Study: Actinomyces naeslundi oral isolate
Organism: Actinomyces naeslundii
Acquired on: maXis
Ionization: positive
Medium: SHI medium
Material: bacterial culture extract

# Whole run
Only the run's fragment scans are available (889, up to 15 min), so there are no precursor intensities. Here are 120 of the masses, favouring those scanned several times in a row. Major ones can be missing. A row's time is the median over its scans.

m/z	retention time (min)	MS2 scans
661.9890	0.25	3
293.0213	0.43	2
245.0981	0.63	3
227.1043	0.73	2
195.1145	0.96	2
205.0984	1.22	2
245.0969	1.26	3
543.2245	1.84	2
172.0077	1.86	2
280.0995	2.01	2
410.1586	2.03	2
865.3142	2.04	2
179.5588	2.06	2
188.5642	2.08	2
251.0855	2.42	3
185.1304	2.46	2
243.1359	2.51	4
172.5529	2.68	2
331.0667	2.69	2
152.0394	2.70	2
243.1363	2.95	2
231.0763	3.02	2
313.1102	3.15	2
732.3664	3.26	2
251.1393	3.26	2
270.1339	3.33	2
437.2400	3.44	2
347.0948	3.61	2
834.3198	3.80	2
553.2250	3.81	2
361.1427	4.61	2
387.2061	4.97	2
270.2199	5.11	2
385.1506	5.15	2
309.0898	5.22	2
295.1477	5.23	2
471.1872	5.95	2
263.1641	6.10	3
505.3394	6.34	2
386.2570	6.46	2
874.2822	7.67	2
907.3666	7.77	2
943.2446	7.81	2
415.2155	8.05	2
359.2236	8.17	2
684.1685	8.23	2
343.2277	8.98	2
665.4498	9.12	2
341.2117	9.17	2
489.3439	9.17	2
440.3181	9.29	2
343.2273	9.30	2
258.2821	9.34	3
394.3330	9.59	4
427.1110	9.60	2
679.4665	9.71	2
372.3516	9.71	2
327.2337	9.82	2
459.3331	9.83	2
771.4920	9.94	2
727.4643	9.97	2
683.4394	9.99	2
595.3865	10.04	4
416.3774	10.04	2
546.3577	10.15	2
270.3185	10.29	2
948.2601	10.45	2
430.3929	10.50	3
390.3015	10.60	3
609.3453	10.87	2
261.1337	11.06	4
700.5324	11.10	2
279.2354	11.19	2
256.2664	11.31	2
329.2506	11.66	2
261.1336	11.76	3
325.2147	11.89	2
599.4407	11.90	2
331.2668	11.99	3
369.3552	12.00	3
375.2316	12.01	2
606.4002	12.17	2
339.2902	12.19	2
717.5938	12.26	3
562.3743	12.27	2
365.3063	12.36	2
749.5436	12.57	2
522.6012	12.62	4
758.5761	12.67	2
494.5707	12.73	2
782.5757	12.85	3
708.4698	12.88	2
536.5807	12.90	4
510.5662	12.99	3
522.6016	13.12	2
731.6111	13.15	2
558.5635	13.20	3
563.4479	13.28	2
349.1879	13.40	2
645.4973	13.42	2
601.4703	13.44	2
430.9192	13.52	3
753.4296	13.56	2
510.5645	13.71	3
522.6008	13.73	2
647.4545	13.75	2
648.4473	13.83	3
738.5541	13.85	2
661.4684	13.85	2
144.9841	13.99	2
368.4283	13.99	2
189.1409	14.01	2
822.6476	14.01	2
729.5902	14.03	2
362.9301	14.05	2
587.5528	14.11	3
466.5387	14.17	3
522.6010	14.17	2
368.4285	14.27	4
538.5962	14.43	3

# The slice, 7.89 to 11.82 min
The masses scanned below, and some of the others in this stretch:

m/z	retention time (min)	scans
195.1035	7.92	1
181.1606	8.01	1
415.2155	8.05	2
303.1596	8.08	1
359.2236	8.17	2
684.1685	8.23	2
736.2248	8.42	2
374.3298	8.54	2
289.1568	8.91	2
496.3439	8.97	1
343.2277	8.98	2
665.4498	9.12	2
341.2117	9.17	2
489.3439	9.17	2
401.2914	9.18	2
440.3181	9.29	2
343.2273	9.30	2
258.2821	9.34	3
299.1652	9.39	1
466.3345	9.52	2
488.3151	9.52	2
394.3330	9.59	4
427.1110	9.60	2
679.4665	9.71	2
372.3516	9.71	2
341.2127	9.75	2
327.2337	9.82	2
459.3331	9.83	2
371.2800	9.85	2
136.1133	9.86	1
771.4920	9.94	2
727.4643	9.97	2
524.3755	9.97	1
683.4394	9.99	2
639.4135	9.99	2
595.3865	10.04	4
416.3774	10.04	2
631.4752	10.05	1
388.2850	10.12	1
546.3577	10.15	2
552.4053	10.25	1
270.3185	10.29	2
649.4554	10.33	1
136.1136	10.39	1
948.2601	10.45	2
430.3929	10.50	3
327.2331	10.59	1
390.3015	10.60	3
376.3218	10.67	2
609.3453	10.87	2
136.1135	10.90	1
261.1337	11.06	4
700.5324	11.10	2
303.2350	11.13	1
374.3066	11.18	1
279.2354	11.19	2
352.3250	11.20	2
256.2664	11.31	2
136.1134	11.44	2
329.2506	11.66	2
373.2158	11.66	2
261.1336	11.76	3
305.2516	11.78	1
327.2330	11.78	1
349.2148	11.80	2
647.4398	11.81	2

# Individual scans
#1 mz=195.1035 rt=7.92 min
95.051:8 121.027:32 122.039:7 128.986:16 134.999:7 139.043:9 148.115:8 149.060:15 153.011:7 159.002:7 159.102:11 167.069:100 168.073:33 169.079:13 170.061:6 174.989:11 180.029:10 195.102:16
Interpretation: Ion C11H15O3+, likely [M+H]+ of C11H14O3; structure open. Estimated probability 0.81.
Candidates for C11H14O3 [M+H]+, with the chance of each: Butyl paraben, CCCCOC(=O)c1ccc(O)cc1: 11% | Ethyl 4-ethoxybenzoate, CCOC(=O)c1ccc(OCC)cc1: 6% | not listed: 83%
Annotated peaks: 121.027: C7H5O2+ (C4H10O lost) | 149.060: C9H9O2+ (C2H6O lost) | 167.069: C9H11O3+ (C2H4 lost) | 195.102: C11H15O3+ precursor

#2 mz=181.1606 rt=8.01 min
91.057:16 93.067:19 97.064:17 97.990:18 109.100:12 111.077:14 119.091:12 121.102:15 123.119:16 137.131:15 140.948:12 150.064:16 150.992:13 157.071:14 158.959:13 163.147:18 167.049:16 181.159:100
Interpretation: Composition C12H21O+; not identified further. This scan alone may not settle the call. Some main peaks are unassigned, so the spectrum may be mixed.

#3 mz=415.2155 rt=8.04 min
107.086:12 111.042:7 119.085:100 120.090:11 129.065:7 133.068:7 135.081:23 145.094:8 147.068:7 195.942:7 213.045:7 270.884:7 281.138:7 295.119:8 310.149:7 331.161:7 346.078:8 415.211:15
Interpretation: Tentative composition C24H31O6+. Estimated probability 0.57.
Annotated peaks: 107.086: C8H11+ | 119.085: C9H11+ | 281.138: C15H21O5+ | 415.211: C24H31O6+ precursor

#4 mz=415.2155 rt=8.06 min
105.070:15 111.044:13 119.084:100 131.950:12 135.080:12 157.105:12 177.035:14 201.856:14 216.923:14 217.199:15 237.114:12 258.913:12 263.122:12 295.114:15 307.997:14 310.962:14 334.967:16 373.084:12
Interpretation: Tentative composition C22H32NaO6+. This scan alone may not settle the call.

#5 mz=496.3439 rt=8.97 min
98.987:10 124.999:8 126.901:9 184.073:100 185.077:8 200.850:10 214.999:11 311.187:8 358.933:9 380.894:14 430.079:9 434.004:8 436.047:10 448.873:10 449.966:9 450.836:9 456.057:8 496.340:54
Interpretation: Composition C24H51NO7P+; not identified further. This scan alone may not settle the call. Estimated probability 0.93.
Annotated peaks: 124.999: C2H6O4P+ | 184.073: C5H15NO4P+ | 496.340: C24H51NO7P+ precursor

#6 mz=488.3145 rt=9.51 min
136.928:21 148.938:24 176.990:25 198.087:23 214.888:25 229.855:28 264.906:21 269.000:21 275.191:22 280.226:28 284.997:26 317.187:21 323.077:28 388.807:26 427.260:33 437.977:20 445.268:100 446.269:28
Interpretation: Composition C23H48NNaO6P+; not identified further. Another ion of the same compound would help confirm this.

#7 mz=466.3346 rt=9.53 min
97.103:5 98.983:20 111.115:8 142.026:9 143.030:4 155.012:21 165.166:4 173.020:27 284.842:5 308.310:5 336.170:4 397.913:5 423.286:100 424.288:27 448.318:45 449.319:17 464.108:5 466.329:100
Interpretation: Ion C23H49NO6P+, likely [M+H]+ of C23H48NO6P; structure open. Estimated probability 0.96.
Annotated peaks: 98.983: H4O4P+ | 142.026: C2H9NO4P+ | 173.020: C3H10O6P+ | 423.286: C21H44O6P+ (C2H5N lost) | 448.318: C23H47NO5P+ (H2O lost) | 466.329: C23H49NO6P+ precursor

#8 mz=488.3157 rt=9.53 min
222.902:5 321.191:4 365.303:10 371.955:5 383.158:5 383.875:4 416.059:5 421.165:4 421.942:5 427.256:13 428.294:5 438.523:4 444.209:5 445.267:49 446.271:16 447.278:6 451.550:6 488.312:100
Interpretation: Elutes with scan 7, and the two masses fit one molecule, C23H48NO6P, as [M+H]+ there and [M+Na]+ here. Tentatively the lipid LPE O-18:1 (C23H48NO6P, [M+Na]+). Estimated probability 0.57.
Annotated peaks: 427.256: C21H41NaO5P+ (C2H7NO lost) | 445.267: C21H43NaO6P+ (C2H5N lost) | 488.312: C23H48NNaO6P+ precursor

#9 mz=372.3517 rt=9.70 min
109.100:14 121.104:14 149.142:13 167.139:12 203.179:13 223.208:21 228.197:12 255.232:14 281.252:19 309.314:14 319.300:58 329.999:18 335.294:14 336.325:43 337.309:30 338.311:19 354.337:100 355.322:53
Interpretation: Tentative composition C22H46NO3+. This scan alone may not settle the call.

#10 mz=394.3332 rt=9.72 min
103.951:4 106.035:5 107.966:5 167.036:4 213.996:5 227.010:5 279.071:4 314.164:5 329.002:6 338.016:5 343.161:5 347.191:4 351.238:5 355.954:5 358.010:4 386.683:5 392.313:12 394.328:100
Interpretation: Tentative composition C22H45NNaO3+. Another ion of the same compound would help confirm this.

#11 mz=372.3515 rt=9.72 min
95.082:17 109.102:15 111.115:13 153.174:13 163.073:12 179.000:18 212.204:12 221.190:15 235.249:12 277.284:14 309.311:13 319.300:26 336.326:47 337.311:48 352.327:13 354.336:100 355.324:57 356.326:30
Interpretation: Tentative composition C22H46NO3+. This scan alone may not settle the call.

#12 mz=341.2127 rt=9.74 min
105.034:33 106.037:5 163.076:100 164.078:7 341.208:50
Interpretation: Tentative composition C22H29O3+.

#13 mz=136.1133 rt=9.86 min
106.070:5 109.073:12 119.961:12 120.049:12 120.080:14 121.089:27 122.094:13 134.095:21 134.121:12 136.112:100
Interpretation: Tentative composition C9H14N+. This scan alone may not settle the call.

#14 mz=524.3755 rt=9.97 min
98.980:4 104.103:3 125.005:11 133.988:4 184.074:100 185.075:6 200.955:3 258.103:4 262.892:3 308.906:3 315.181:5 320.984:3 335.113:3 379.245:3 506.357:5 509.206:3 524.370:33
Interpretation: Tentative composition C26H55NO7P+. Estimated probability 0.85. Class: Glycerophospholipids.
Annotated peaks: 184.074: C5H15NO4P+ | 506.357: C26H53NO6P+ (H2O lost) | 524.370: C26H55NO7P+ precursor

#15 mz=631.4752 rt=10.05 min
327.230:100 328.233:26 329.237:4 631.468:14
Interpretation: Tentative composition C40H64NaO4+. Estimated probability 0.72.

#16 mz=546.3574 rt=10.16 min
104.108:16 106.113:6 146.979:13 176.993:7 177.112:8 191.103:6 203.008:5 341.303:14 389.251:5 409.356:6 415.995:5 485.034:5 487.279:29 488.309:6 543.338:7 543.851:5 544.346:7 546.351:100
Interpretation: Tentative composition C26H54NNaO7P+.

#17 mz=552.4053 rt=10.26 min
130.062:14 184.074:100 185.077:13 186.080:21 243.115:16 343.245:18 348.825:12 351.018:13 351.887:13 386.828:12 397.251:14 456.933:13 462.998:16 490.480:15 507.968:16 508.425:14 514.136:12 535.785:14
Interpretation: Tentative composition C28H59NO7P+.

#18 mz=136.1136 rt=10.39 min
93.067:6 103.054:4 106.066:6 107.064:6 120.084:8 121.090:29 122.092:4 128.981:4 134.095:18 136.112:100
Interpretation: Tentative composition C9H14N+. This scan alone may not settle the call.

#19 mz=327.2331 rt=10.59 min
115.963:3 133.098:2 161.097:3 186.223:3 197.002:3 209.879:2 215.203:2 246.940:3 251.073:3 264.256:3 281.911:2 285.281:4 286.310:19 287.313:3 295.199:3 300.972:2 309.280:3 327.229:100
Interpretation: Tentative composition C20H32NaO2+. Another ion of the same compound would help confirm this.

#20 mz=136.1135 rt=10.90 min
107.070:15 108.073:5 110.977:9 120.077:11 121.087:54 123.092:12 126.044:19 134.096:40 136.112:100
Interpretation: Tentative composition C9H14N+. This scan alone may not settle the call.

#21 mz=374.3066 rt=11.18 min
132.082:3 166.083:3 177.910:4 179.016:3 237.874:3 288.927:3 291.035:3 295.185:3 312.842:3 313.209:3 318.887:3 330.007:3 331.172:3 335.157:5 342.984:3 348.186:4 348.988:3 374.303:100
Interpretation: Tentative composition C22H41NNaO2+. Another ion of the same compound would help confirm this.

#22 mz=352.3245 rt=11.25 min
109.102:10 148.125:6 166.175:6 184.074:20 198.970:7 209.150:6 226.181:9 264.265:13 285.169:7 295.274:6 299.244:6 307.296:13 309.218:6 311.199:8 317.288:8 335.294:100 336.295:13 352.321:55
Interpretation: Tentative composition C22H42NO2+. This scan alone may not settle the call. Estimated probability 0.77.
Annotated peaks: 335.294: C22H39O2+ (NH3 lost) | 352.321: C22H42NO2+ precursor

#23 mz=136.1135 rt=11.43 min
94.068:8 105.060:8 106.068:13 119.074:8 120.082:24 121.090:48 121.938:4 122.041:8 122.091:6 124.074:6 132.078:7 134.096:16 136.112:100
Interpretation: Composition C9H14N+; not identified further.

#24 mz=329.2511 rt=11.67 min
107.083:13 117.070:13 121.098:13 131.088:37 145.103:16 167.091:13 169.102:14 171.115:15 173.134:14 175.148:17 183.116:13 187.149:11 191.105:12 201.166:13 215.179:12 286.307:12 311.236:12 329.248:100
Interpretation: Tentative composition C22H33O2+. This scan alone may not settle the call.

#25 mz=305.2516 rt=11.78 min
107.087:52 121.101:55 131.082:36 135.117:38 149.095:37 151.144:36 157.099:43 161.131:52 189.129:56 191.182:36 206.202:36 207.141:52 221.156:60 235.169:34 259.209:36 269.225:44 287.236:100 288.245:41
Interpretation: Tentative composition C20H33O2+.

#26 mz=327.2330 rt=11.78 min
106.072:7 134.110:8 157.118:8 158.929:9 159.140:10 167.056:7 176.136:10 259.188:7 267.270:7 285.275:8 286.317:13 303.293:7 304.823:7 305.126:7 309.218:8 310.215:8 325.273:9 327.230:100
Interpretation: Composition C20H32NaO2+; not identified further. Another ion of the same compound would help confirm this.

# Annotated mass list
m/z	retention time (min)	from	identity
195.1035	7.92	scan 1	probably C11H14O3 [M+H]+
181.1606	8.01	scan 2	probably C12H21O+ (the spectrum may be mixed)
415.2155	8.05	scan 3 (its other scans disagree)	tentatively C24H31O6+
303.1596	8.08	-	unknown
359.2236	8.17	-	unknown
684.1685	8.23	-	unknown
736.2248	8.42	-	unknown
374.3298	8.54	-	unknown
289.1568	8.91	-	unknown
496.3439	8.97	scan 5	probably C24H51NO7P+
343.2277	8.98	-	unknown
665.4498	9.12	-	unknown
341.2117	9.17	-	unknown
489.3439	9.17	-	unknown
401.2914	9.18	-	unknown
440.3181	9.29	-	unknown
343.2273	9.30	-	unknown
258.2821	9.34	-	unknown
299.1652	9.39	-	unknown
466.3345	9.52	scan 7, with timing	probably [M+H]+ of the molecule that gives 488.3151 (tentatively LPE O-18:1)
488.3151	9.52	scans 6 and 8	tentatively LPE O-18:1, C23H48NO6P [M+Na]+
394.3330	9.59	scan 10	tentatively C22H45NNaO3+
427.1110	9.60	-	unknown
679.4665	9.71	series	likely a PEG-type polymer or detergent, one of a series 44.026 Da apart in neutral mass
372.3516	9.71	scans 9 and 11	tentatively C22H46NO3+
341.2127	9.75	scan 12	tentatively C22H29O3+
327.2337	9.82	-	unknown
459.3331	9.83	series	likely a PEG-type polymer or detergent, one of a series 44.026 Da apart in neutral mass
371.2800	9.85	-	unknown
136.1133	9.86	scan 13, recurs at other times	tentatively C9H14N+ (perhaps background, or a peak's tail)
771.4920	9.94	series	likely a PEG-type polymer or detergent, one of a series 44.026 Da apart in neutral mass
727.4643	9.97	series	likely a PEG-type polymer or detergent, one of a series 44.026 Da apart in neutral mass
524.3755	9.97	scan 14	tentatively C26H55NO7P+
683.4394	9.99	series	likely a PEG-type polymer or detergent, one of a series 44.026 Da apart in neutral mass
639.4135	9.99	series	likely a PEG-type polymer or detergent, one of a series 44.026 Da apart in neutral mass
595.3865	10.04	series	likely a PEG-type polymer or detergent, one of a series 44.026 Da apart in neutral mass
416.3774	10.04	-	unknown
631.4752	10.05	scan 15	tentatively C40H64NaO4+
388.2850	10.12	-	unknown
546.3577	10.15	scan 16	tentatively C26H54NNaO7P+
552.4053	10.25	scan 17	tentatively C28H59NO7P+
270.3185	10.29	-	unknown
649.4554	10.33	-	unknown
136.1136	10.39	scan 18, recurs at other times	tentatively C9H14N+ (perhaps background, or a peak's tail)
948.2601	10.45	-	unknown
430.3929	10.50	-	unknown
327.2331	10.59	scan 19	tentatively C20H32NaO2+
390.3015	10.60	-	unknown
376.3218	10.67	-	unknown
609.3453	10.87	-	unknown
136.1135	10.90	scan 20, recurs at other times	tentatively C9H14N+ (perhaps background, or a peak's tail)
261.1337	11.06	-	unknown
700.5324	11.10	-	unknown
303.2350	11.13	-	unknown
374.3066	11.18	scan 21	tentatively C22H41NNaO2+
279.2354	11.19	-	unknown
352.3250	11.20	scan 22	tentatively C22H42NO2+
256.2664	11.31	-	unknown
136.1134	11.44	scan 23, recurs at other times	probably C9H14N+ (perhaps background, or a peak's tail)
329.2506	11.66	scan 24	tentatively C22H33O2+
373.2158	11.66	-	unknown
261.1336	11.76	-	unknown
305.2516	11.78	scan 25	tentatively C20H33O2+
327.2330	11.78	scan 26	probably C20H32NaO2+
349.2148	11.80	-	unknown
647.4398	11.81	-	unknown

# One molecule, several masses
- At 9.52 min, 2 masses probably come from one molecule, tentatively LPE O-18:1 (C23H48NO6P): 488.3151 [M+Na]+ and 466.3345 [M+H]+.